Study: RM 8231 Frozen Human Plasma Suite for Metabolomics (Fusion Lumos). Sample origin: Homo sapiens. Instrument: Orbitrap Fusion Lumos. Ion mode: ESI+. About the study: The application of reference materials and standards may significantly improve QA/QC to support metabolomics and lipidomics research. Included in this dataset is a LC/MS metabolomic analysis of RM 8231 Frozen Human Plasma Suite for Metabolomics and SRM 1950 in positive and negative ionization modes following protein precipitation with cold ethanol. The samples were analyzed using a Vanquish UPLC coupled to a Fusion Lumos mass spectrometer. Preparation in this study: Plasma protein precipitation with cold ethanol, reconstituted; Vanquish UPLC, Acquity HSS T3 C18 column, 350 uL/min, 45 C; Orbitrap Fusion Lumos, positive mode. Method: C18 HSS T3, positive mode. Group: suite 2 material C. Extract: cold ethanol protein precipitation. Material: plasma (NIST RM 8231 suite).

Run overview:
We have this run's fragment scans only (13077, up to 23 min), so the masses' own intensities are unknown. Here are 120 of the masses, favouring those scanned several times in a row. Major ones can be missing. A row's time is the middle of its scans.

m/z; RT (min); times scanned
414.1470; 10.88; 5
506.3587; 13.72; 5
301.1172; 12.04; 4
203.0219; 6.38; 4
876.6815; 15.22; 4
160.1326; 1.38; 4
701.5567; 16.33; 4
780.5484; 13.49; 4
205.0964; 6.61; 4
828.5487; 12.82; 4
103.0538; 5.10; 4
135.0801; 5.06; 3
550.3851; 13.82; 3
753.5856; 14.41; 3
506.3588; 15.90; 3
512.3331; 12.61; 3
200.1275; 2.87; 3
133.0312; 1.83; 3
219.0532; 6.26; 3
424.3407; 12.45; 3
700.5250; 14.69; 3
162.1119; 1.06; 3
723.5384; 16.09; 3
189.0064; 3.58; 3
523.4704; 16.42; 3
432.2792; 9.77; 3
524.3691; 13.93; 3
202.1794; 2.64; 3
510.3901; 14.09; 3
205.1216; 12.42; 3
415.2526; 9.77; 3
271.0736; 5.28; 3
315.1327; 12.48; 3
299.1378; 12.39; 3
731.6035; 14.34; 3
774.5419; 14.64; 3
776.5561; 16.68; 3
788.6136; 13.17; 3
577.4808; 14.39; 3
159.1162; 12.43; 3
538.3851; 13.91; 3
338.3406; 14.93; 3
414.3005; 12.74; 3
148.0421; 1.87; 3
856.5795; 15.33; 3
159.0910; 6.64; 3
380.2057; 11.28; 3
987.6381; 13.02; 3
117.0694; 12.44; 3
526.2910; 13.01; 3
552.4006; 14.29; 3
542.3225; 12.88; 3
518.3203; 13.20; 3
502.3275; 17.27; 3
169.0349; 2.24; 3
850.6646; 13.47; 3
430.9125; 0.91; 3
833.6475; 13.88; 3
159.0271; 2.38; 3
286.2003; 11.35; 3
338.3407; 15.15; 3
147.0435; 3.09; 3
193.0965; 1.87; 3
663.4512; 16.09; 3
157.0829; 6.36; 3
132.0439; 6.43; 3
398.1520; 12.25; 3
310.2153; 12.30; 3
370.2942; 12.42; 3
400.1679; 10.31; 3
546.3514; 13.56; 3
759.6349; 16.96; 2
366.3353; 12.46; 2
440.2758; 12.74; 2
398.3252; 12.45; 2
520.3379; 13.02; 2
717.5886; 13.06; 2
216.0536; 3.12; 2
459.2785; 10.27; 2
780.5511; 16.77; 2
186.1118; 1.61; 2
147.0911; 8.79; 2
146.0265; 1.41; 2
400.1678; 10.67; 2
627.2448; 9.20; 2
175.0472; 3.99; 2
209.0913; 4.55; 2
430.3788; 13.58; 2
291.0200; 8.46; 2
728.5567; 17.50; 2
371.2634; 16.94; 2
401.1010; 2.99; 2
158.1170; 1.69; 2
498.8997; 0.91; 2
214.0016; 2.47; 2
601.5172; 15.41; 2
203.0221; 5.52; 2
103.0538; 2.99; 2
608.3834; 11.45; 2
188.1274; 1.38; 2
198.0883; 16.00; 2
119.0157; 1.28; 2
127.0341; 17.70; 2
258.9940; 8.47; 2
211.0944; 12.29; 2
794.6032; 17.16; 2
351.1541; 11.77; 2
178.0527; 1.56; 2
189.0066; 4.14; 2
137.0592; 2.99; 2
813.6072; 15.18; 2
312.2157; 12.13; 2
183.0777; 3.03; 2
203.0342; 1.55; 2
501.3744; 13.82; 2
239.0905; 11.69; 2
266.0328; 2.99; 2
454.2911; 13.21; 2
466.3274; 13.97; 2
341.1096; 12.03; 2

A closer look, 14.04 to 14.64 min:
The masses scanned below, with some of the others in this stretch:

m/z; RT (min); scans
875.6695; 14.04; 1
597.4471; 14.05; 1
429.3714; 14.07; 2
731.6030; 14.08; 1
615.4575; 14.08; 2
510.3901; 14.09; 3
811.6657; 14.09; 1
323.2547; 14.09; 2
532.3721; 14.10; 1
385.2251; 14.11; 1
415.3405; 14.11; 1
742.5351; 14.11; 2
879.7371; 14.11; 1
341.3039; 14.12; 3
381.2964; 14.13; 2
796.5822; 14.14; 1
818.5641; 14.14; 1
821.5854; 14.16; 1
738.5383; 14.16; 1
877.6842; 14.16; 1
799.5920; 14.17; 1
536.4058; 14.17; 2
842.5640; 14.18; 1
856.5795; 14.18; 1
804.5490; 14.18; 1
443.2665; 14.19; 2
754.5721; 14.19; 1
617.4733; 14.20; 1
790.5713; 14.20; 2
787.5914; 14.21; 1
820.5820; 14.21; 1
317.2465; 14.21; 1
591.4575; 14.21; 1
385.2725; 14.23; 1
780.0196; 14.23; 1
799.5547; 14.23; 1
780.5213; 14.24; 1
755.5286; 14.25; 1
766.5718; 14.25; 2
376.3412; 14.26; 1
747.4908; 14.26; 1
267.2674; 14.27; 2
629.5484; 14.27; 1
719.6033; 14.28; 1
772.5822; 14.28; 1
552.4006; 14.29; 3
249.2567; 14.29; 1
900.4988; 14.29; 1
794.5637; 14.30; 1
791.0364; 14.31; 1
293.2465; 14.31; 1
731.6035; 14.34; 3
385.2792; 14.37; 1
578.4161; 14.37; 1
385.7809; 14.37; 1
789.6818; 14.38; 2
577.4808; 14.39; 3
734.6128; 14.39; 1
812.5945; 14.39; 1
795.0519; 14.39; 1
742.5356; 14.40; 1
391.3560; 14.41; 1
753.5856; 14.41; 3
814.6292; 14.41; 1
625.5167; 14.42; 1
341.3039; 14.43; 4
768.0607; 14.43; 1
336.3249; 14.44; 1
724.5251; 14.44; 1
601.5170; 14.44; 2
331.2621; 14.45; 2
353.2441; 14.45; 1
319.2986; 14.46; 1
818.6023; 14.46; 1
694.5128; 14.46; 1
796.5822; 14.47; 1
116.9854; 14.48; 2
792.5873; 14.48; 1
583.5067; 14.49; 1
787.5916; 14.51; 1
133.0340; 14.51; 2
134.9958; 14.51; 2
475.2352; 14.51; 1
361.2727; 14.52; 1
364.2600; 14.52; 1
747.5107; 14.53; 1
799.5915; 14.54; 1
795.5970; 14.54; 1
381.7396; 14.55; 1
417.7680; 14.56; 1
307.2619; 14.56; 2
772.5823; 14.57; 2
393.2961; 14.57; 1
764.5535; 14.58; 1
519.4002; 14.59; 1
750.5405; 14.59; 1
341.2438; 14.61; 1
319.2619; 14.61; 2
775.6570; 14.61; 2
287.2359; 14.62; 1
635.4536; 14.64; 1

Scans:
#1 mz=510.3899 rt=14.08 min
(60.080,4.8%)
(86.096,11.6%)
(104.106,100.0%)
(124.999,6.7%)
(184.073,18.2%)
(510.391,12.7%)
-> [M+H]+ of LPC O-18:0, C26H56NO6P; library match, given at the level the spectrum supports. The spectrum gives chain length, not branching or attachment site.
Peak formulas, by exact mass: m/z 510.391 C26H57NO6P+ precursor | m/z 184.073 C5H15NO4P+ | m/z 124.999 C2H6O4P+ | m/z 104.106 C5H14NO+ | m/z 86.096 C5H12N+ | m/z 60.080 C3H10N+

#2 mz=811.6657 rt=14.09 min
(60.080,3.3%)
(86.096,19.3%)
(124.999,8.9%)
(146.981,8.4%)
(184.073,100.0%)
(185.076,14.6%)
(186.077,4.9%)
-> Likely the lipid SM 42:3;O2 (C47H91N2O6P, [M+H]+). (p = 0.76).
Peak formulas, by exact mass: m/z 184.073 C5H15NO4P+ | m/z 124.999 C2H6O4P+ | m/z 86.096 C5H12N+

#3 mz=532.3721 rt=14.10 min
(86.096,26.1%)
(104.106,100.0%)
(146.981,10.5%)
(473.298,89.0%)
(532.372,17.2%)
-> Comes out with scan 1, and the two masses fit one molecule, C26H56NO6P, as [M+H]+ there and [M+Na]+ here. Likely the lipid LPC O-18:0 (C26H56NO6P, [M+Na]+). (p = 0.84).
Peak formulas, by exact mass: m/z 532.372 C26H56NNaO6P+ precursor | m/z 473.298 C23H47NaO6P+ (C3H9N lost) | m/z 146.981 C2H5NaO4P+ | m/z 104.106 C5H14NO+ | m/z 86.096 C5H12N+

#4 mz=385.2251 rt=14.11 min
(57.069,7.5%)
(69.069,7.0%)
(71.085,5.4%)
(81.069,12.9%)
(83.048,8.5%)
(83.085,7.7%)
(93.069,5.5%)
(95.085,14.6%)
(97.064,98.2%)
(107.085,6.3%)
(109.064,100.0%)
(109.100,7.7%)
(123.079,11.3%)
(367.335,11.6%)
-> Small ions: 123.079 C8H11O+, 109.100 C8H13+, 109.064 C7H9O+, 107.085 C8H11+, 97.064 C6H9O+, 95.085 C7H11+, 93.069 C7H9+, 83.085 C6H11+, 83.048 C5H7O+, 81.069 C6H9+, 71.085 C5H11+, 69.069 C5H9+, 57.069 C4H9+. Tentative formulas, best first: C18H33N4O3S+ 0.18.

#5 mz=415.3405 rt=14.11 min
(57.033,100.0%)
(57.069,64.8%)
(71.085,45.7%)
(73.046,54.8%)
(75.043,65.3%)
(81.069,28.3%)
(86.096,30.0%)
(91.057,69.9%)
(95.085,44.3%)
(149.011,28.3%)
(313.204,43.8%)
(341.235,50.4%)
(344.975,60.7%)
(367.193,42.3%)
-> Small ions: 95.085 C7H11+, 86.096 C5H12N+, 81.069 C6H9+, 75.043 C3H7O2+, 71.085 C5H11+, 57.069 C4H9+, 57.033 C3H5O+.

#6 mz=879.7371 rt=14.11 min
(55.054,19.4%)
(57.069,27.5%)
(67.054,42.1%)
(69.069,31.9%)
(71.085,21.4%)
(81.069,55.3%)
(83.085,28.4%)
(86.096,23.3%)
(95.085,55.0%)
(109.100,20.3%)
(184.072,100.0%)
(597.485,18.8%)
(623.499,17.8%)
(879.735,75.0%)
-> Small ions: 109.100 C8H13+, 95.085 C7H11+, 86.096 C5H12N+, 83.085 C6H11+, 81.069 C6H9+, 71.085 C5H11+, 69.069 C5H9+, 67.054 C5H7+, 57.069 C4H9+, 55.054 C4H7+.

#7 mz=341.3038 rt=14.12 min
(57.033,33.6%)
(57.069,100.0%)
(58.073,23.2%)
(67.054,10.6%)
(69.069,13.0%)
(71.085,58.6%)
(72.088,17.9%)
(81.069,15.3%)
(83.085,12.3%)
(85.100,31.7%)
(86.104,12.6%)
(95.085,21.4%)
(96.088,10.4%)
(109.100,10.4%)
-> Likely the lipid MG 18:0 (C21H42O4, [M+H-H2O]+). (p = 0.79).
Peak formulas, by exact mass: m/z 109.100 C8H13+ | m/z 95.085 C7H11+ | m/z 85.100 C6H13+ | m/z 83.085 C6H11+ | m/z 81.069 C6H9+ | m/z 71.085 C5H11+ | m/z 69.069 C5H9+ | m/z 67.054 C5H7+ | m/z 57.069 C4H9+ | m/z 57.033 C3H5O+

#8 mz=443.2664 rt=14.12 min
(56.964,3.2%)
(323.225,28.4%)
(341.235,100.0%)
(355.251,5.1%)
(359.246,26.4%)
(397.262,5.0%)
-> Tentative formulas, best first: C20H45O6P2+ 0.14.

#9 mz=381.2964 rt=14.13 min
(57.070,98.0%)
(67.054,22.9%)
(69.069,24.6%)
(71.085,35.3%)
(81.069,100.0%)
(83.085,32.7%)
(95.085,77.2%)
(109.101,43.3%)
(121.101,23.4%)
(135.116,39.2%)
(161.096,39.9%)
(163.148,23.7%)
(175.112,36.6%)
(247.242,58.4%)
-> Likely the lipid MG 18:0 (C21H42O4, [M+Na]+). Another ion of the same compound would help confirm this. (p = 0.80).
Peak formulas, by exact mass: m/z 163.148 C12H19+ | m/z 135.116 C10H15+ | m/z 121.101 C9H13+ | m/z 109.101 C8H13+ | m/z 95.085 C7H11+ | m/z 83.085 C6H11+ | m/z 81.069 C6H9+ | m/z 71.085 C5H11+ | m/z 69.069 C5H9+ | m/z 67.054 C5H7+ | m/z 57.070 C4H9+

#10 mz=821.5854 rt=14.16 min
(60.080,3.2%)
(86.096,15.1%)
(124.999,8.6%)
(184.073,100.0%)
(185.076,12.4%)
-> Best ion formula, uncertain: C47H83NO8P+.

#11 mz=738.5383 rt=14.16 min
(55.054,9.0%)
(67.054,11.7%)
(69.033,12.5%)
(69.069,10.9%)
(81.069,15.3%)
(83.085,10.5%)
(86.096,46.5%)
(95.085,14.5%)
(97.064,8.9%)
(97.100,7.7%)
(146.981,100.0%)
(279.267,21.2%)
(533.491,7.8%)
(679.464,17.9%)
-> Best ion formula, uncertain: C40H78NNaO7P+. (p = 0.52).
Peak formulas, by exact mass: m/z 679.464 C37H69NaO7P+ (C3H9N lost) | m/z 279.267 C19H35O+ | m/z 146.981 C2H5NaO4P+ | m/z 97.100 C7H13+ | m/z 97.064 C6H9O+ | m/z 95.085 C7H11+ | m/z 86.096 C5H12N+ | m/z 83.085 C6H11+ | m/z 81.069 C6H9+ | m/z 69.069 C5H9+ | m/z 69.033 C4H5O+ | m/z 67.054 C5H7+ | m/z 55.054 C4H7+

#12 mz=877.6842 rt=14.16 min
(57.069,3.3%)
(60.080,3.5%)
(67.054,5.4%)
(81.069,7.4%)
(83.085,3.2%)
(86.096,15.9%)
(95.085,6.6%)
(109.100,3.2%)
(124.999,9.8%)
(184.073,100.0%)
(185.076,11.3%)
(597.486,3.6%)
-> Small ions: 95.085 C7H11+, 86.096 C5H12N+, 81.069 C6H9+, 67.054 C5H7+.

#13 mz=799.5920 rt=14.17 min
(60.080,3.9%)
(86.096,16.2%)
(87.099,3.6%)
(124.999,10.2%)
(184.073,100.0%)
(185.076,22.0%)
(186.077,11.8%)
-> Best ion formula, uncertain: C44H84N2O8P+. Another ion of the same compound would help confirm this. (p = 0.62).
Peak formulas, by exact mass: m/z 184.073 C5H15NO4P+ | m/z 124.999 C2H6O4P+ | m/z 86.096 C5H12N+

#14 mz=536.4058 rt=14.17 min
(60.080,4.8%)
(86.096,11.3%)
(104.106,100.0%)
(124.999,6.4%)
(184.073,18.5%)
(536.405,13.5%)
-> Likely the lipid LPC O-20:1 (C28H58NO6P, [M+H]+). (p = 0.87).
Peak formulas, by exact mass: m/z 536.405 C28H59NO6P+ precursor | m/z 184.073 C5H15NO4P+ | m/z 124.999 C2H6O4P+ | m/z 104.106 C5H14NO+ | m/z 86.096 C5H12N+ | m/z 60.080 C3H10N+

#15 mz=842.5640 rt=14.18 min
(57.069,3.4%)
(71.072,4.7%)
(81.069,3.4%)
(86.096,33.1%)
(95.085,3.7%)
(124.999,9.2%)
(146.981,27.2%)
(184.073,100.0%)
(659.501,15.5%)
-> Best ion formula, uncertain: C47H82NNaO8P+. (p = 0.79).
Peak formulas, by exact mass: m/z 146.981 C2H5NaO4P+ | m/z 86.096 C5H12N+

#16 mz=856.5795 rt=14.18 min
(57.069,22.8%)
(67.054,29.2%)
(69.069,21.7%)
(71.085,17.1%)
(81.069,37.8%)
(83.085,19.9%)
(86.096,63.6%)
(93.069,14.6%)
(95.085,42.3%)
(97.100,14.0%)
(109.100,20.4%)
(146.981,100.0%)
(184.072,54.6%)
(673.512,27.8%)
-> Likely the lipid PC 40:6 (C48H84NO8P, [M+Na]+). (p = 0.89).
Peak formulas, by exact mass: m/z 146.981 C2H5NaO4P+ | m/z 109.100 C8H13+ | m/z 97.100 C7H13+ | m/z 95.085 C7H11+ | m/z 93.069 C7H9+ | m/z 86.096 C5H12N+ | m/z 83.085 C6H11+ | m/z 81.069 C6H9+ | m/z 71.085 C5H11+ | m/z 69.069 C5H9+ | m/z 67.054 C5H7+ | m/z 57.069 C4H9+

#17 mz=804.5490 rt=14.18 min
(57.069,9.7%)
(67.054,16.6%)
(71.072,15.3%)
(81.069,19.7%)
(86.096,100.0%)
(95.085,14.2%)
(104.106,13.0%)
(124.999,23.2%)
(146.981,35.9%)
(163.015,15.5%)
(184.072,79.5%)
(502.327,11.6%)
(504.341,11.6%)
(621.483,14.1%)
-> Ion C44H80NNaO8P+, likely [M+Na]+ of C44H80NO8P; structure open. (p = 0.73).
Peak formulas, by exact mass: m/z 504.341 C26H51NO6P+ | m/z 502.327 C26H49NO6P+ | m/z 146.981 C2H5NaO4P+ | m/z 104.106 C5H14NO+ | m/z 95.085 C7H11+ | m/z 86.096 C5H12N+ | m/z 81.069 C6H9+ | m/z 67.054 C5H7+ | m/z 57.069 C4H9+

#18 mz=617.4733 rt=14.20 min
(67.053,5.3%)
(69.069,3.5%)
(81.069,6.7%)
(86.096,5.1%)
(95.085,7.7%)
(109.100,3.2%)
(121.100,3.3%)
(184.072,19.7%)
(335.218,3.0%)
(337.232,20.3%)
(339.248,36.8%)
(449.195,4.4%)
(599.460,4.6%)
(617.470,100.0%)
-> Losses from the precursor: H2O to 599.460. Small ions: 121.100 C9H13+, 109.100 C8H13+, 95.085 C7H11+, 86.096 C5H12N+, 81.069 C6H9+, 69.069 C5H9+, 67.053 C5H7+.

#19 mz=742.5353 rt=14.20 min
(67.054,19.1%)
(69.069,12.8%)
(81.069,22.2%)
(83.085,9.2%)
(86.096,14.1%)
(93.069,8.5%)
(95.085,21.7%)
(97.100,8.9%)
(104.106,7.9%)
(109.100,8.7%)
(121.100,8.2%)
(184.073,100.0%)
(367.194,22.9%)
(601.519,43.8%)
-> The ion is C41H77NO8P+. This scan alone may not settle the call. (p = 0.98).
Peak formulas, by exact mass: m/z 184.073 C5H15NO4P+ | m/z 121.100 C9H13+ | m/z 109.100 C8H13+ | m/z 104.106 C5H14NO+ | m/z 97.100 C7H13+ | m/z 95.085 C7H11+ | m/z 93.069 C7H9+ | m/z 86.096 C5H12N+ | m/z 83.085 C6H11+ | m/z 81.069 C6H9+ | m/z 69.069 C5H9+ | m/z 67.054 C5H7+

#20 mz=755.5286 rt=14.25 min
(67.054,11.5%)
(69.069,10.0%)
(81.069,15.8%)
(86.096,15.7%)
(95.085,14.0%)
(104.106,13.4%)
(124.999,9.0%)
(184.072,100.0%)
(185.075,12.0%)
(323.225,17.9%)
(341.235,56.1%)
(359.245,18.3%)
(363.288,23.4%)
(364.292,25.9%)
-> Small ions: 104.106 C5H14NO+, 95.085 C7H11+, 86.096 C5H12N+, 81.069 C6H9+, 69.069 C5H9+, 67.054 C5H7+.

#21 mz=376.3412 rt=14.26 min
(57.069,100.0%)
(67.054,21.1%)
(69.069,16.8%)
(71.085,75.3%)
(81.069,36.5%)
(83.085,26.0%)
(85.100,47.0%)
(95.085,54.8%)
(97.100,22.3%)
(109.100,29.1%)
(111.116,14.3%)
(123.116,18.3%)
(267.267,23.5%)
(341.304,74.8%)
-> Tentatively the lipid MG 18:0 (C21H42O4, [M+NH4]+). (p = 0.51).
Peak formulas, by exact mass: m/z 267.267 C18H35O+ | m/z 123.116 C9H15+ | m/z 111.116 C8H15+ | m/z 109.100 C8H13+ | m/z 97.100 C7H13+ | m/z 95.085 C7H11+ | m/z 85.100 C6H13+ | m/z 83.085 C6H11+ | m/z 81.069 C6H9+ | m/z 71.085 C5H11+ | m/z 69.069 C5H9+ | m/z 67.054 C5H7+ | m/z 57.069 C4H9+

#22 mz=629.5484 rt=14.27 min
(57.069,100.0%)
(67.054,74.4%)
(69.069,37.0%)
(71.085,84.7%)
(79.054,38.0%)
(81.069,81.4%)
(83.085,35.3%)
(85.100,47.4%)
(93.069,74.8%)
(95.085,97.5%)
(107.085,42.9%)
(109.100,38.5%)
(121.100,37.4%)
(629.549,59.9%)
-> Best ion formula, uncertain: C41H73O4+. (p = 0.74).
Peak formulas, by exact mass: m/z 629.549 C41H73O4+ precursor | m/z 121.100 C9H13+ | m/z 109.100 C8H13+ | m/z 107.085 C8H11+ | m/z 95.085 C7H11+ | m/z 93.069 C7H9+ | m/z 85.100 C6H13+ | m/z 83.085 C6H11+ | m/z 81.069 C6H9+ | m/z 79.054 C6H7+ | m/z 71.085 C5H11+ | m/z 69.069 C5H9+ | m/z 67.054 C5H7+ | m/z 57.069 C4H9+

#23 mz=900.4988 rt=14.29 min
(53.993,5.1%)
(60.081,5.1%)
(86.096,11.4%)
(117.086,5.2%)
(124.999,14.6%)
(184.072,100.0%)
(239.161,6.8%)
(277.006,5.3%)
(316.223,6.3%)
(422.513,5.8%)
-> Small ions: 86.096 C5H12N+, 60.081 C3H10N+.

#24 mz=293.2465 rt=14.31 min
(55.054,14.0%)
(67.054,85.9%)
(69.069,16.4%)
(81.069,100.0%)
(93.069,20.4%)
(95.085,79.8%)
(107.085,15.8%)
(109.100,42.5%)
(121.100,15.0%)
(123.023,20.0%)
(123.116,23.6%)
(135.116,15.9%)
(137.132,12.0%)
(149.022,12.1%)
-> Tentatively the lipid FA 18:3 methyl ester (C19H32O2, [M+H]+). (p = 0.83).
Peak formulas, by exact mass: m/z 137.132 C10H17+ | m/z 135.116 C10H15+ | m/z 123.116 C9H15+ | m/z 121.100 C9H13+ | m/z 109.100 C8H13+ | m/z 107.085 C8H11+ | m/z 95.085 C7H11+ | m/z 93.069 C7H9+ | m/z 81.069 C6H9+ | m/z 69.069 C5H9+ | m/z 67.054 C5H7+ | m/z 55.054 C4H7+

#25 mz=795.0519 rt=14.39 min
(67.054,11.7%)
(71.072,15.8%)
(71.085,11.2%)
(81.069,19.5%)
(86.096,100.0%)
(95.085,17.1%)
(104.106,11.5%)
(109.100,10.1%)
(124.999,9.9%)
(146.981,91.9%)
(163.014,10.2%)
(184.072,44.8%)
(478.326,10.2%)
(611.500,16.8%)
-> Small ions: 109.100 C8H13+, 104.106 C5H14NO+, 95.085 C7H11+, 86.096 C5H12N+, 81.069 C6H9+, 71.085 C5H11+, 67.054 C5H7+.

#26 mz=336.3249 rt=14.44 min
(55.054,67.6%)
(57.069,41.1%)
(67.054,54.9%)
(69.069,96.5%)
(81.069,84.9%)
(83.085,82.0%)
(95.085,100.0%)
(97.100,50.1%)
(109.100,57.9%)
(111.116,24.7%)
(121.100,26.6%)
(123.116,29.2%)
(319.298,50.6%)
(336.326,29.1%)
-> Tentatively the lipid FA 22:2 amide (C22H41NO, [M+H]+). (p = 0.61).
Peak formulas, by exact mass: m/z 336.326 C22H42NO+ precursor | m/z 123.116 C9H15+ | m/z 121.100 C9H13+ | m/z 111.116 C8H15+ | m/z 109.100 C8H13+ | m/z 97.100 C7H13+ | m/z 95.085 C7H11+ | m/z 83.085 C6H11+ | m/z 81.069 C6H9+ | m/z 69.069 C5H9+ | m/z 67.054 C5H7+ | m/z 57.069 C4H9+ | m/z 55.054 C4H7+

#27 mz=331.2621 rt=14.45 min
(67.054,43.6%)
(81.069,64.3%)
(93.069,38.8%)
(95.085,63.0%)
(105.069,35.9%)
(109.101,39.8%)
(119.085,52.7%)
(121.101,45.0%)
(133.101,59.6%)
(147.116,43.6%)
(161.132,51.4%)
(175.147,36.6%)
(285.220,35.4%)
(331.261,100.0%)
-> Tentatively the lipid FA 22:4;O (C22H36O3, [M+H-H2O]+). (p = 0.81).
Peak formulas, by exact mass: m/z 331.261 C22H35O2+ precursor | m/z 285.220 C20H29O+ (C2H6O lost) | m/z 175.147 C13H19+ | m/z 161.132 C12H17+ | m/z 147.116 C11H15+ | m/z 133.101 C10H13+ | m/z 121.101 C9H13+ | m/z 119.085 C9H11+ | m/z 109.101 C8H13+ | m/z 105.069 C8H9+ | m/z 95.085 C7H11+ | m/z 93.069 C7H9+ | m/z 81.069 C6H9+ | m/z 67.054 C5H7+

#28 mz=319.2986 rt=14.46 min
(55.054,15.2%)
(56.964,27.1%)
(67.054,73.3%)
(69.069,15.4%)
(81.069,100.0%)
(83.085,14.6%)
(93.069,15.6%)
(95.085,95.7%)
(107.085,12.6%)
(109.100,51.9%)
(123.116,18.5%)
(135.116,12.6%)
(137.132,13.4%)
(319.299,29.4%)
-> Appears at about the same time as scan 26, and together they fit one molecule, C22H41NO, as [M+H]+ there and [M+H-NH3]+ here. The ion is then C22H39O+.
Peak formulas, by exact mass: m/z 319.299 C22H39O+ precursor | m/z 137.132 C10H17+ | m/z 135.116 C10H15+ | m/z 123.116 C9H15+ | m/z 109.100 C8H13+ | m/z 107.085 C8H11+ | m/z 95.085 C7H11+ | m/z 93.069 C7H9+ | m/z 83.085 C6H11+ | m/z 81.069 C6H9+ | m/z 69.069 C5H9+ | m/z 67.054 C5H7+ | m/z 55.054 C4H7+

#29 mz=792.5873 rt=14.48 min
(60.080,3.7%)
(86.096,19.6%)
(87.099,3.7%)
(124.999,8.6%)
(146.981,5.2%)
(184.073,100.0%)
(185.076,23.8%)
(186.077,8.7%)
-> Likely the lipid PC O-38:6 (C46H82NO7P, [M+H]+). (p = 0.88).
Peak formulas, by exact mass: m/z 184.073 C5H15NO4P+ | m/z 124.999 C2H6O4P+ | m/z 86.096 C5H12N+

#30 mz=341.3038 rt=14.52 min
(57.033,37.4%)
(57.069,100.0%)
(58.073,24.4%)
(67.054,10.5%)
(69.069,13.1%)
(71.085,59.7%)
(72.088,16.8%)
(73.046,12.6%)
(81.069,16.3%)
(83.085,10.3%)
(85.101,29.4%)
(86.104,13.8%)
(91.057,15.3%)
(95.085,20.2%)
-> Likely the lipid MG 18:0 (C21H42O4, [M+H-H2O]+). (p = 0.78).
Peak formulas, by exact mass: m/z 95.085 C7H11+ | m/z 85.101 C6H13+ | m/z 83.085 C6H11+ | m/z 81.069 C6H9+ | m/z 71.085 C5H11+ | m/z 69.069 C5H9+ | m/z 67.054 C5H7+ | m/z 57.069 C4H9+ | m/z 57.033 C3H5O+

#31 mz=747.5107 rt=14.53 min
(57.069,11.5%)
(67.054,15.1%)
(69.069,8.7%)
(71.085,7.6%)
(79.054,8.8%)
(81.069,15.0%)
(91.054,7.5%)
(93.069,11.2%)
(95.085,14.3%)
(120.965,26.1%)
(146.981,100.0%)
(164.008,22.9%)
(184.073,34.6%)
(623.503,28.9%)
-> Best ion formula, uncertain: C41H74NNaO7P+. What was isolated is the M+1 isotope of that ion. (p = 0.70)

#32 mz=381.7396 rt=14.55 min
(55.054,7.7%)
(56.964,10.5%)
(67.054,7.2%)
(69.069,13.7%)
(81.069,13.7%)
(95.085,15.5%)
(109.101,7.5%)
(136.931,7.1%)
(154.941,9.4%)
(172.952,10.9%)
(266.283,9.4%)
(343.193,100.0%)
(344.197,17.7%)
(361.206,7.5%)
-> Small ions: 109.101 C8H13+, 95.085 C7H11+, 81.069 C6H9+, 69.069 C5H9+, 67.054 C5H7+, 55.054 C4H7+.

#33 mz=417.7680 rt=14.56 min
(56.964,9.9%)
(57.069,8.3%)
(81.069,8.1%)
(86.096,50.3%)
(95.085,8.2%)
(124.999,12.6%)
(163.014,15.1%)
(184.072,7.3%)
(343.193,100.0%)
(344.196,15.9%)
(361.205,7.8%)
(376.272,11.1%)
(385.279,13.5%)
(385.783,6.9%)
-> Small ions: 95.085 C7H11+, 86.096 C5H12N+, 81.069 C6H9+, 57.069 C4H9+.

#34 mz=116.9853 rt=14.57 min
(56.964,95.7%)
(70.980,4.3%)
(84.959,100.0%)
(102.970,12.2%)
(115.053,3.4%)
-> Reads as inorganic or metal-containing ion. (p = 0.80)

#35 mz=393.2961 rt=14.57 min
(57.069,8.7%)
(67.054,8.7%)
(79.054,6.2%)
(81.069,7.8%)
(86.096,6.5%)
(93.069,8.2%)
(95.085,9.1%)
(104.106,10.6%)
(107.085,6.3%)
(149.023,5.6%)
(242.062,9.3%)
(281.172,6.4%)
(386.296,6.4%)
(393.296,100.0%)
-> Small ions: 107.085 C8H11+, 104.106 C5H14NO+, 95.085 C7H11+, 93.069 C7H9+, 86.096 C5H12N+, 81.069 C6H9+, 79.054 C6H7+, 67.054 C5H7+, 57.069 C4H9+.

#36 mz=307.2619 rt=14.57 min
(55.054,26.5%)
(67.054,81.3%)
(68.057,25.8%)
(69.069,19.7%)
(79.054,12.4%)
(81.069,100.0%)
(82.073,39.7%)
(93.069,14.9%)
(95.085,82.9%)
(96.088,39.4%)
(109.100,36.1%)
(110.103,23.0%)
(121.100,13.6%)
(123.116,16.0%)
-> Ion C20H35O2+, likely [M+H]+ of C20H34O2; structure open. (p = 0.76).
Peak formulas, by exact mass: m/z 123.116 C9H15+ | m/z 121.100 C9H13+ | m/z 109.100 C8H13+ | m/z 95.085 C7H11+ | m/z 93.069 C7H9+ | m/z 81.069 C6H9+ | m/z 79.054 C6H7+ | m/z 69.069 C5H9+ | m/z 67.054 C5H7+ | m/z 55.054 C4H7+

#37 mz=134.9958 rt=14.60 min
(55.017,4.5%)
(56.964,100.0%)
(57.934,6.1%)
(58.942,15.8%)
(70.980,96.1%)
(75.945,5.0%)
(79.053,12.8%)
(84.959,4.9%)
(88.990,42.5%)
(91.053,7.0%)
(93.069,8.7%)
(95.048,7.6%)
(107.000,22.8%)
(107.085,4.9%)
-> Probably not a sample metabolite as such: calcium adduct ion, CaC2H7O4+. (p = 0.93)

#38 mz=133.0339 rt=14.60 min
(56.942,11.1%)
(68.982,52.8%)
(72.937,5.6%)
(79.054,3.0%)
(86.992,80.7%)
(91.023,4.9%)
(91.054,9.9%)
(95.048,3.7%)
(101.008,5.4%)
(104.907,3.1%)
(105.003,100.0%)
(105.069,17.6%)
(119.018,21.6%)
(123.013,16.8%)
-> Probably not a sample metabolite as such: magnesium adduct ion, MgC3H9O4+. (p = 0.97)

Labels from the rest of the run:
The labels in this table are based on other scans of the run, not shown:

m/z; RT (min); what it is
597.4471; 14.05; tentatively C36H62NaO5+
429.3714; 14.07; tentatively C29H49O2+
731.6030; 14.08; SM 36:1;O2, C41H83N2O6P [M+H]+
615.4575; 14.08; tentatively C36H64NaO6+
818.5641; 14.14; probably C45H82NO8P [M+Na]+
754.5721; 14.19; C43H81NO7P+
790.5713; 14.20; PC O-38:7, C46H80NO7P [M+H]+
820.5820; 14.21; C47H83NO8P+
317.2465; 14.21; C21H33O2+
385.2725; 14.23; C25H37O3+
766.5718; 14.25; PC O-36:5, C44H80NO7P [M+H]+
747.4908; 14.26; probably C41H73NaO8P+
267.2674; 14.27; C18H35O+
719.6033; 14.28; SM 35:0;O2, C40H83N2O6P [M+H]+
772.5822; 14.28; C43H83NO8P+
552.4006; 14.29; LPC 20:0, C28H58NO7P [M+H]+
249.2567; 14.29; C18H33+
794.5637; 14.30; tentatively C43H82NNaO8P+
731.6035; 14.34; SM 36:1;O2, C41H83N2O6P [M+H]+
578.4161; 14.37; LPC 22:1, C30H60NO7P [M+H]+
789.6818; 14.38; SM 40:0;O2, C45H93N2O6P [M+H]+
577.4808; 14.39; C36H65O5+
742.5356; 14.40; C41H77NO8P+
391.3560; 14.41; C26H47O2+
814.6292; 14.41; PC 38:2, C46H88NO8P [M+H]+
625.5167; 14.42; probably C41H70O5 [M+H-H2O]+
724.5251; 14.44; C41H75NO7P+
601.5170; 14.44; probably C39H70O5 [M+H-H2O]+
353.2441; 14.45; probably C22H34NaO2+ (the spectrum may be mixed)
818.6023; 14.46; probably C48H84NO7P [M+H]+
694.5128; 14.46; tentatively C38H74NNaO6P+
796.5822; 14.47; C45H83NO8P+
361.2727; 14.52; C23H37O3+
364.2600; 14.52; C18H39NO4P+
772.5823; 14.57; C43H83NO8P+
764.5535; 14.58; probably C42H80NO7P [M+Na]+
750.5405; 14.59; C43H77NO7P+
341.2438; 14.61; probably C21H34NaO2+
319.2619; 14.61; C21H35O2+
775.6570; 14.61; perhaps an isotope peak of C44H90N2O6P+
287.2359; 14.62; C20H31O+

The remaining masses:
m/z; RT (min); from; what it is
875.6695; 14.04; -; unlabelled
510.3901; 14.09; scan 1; putatively LPC O-18:0, C26H56NO6P [M+H]+
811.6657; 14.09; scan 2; likely SM 42:3;O2, C47H91N2O6P [M+H]+
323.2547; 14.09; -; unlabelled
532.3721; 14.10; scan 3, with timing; probably [M+Na]+ of the molecule that gives 510.3901 (putatively LPC O-18:0)
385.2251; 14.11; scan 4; unlabelled
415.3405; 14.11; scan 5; unlabelled
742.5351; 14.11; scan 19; probably C41H77NO8P+
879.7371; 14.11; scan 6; unlabelled
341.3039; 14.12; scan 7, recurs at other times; likely MG 18:0, C21H42O4 [M+H-H2O]+ (perhaps background, or a peak's tail)
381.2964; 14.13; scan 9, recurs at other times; likely MG 18:0, C21H42O4 [M+Na]+ (perhaps background, or a peak's tail)
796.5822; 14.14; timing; probably [M+H]+ of the molecule that gives 818.5641 (C45H82NO8P)
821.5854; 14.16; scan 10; perhaps an isotope peak of C47H83NO8P+
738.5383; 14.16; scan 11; tentatively C40H78NNaO7P+
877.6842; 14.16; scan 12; unlabelled
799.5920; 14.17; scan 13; tentatively C44H84N2O8P+
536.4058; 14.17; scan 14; likely LPC O-20:1, C28H58NO6P [M+H]+
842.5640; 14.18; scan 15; tentatively C47H82NNaO8P+
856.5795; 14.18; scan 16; likely PC 40:6, C48H84NO8P [M+Na]+
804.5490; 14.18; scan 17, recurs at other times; probably C44H80NO8P [M+Na]+ (perhaps background, or a peak's tail)
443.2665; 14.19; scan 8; unlabelled
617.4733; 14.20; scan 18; unlabelled
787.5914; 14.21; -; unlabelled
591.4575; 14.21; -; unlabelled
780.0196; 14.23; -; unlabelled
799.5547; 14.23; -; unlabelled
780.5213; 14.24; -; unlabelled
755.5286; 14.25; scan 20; unlabelled
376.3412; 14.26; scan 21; tentatively MG 18:0, C21H42O4 [M+NH4]+
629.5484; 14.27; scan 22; tentatively C41H73O4+
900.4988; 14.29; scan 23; unlabelled
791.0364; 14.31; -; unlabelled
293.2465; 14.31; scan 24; tentatively FA 18:3 methyl ester, C19H32O2 [M+H]+
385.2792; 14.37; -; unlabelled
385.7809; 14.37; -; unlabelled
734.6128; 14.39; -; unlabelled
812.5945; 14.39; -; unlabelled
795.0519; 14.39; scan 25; unlabelled
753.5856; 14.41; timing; probably [M+Na]+ of the molecule that gives 731.6035 (SM 36:1;O2)
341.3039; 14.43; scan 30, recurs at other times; likely MG 18:0, C21H42O4 [M+H-H2O]+ (perhaps background, or a peak's tail)
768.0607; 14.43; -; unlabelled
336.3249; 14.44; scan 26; tentatively FA 22:2 amide, C22H41NO [M+H]+, usually a lab contaminant
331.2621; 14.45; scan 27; tentatively FA 22:4;O, C22H36O3 [M+H-H2O]+
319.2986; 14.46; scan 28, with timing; probably [M+H-NH3]+ of the molecule that gives 336.3249 (tentatively FA 22:2 amide), usually a lab contaminant
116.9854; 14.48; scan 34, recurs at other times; probably an inorganic or metal-containing ion (perhaps background, or a peak's tail)
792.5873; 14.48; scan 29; likely PC O-38:6, C46H82NO7P [M+H]+
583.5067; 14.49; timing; probably [M+H-2H2O]+ of the molecule that gives 601.5170 (C39H70O5)
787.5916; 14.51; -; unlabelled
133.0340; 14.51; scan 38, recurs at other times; probably a magnesium adduct ion (perhaps background, or a peak's tail)
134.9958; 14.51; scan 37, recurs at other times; probably a calcium adduct ion (perhaps background, or a peak's tail)
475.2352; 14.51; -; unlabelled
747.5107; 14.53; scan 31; perhaps an isotope peak of C41H74NNaO7P+
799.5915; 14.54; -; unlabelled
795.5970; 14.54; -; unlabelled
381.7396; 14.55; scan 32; unlabelled
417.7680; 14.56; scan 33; unlabelled
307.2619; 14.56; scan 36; probably C20H34O2 [M+H]+
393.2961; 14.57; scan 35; unlabelled
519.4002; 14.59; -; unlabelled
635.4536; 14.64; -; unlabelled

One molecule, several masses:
- At 14.09 min, 2 masses probably come from one molecule, putatively LPC O-18:0 (C26H56NO6P): 510.3901 [M+H]+ and 532.3721 [M+Na]+.
- At 14.14 min, 2 masses probably come from one molecule, C45H82NO8P: 818.5641 [M+Na]+ and 796.5822 [M+H]+.
- At 14.34 min, 2 masses probably come from one molecule, SM 36:1;O2 (C41H83N2O6P): 731.6035 [M+H]+ and 753.5856 [M+Na]+.
- At 14.44 min, 2 masses probably come from one molecule, tentatively FA 22:2 amide (C22H41NO), usually a lab contaminant: 336.3249 [M+H]+ and 319.2986 [M+H-NH3]+.
- At 14.44 min, 2 masses probably come from one molecule, C39H70O5: 601.5170 [M+H-H2O]+ and 583.5067 [M+H-2H2O]+.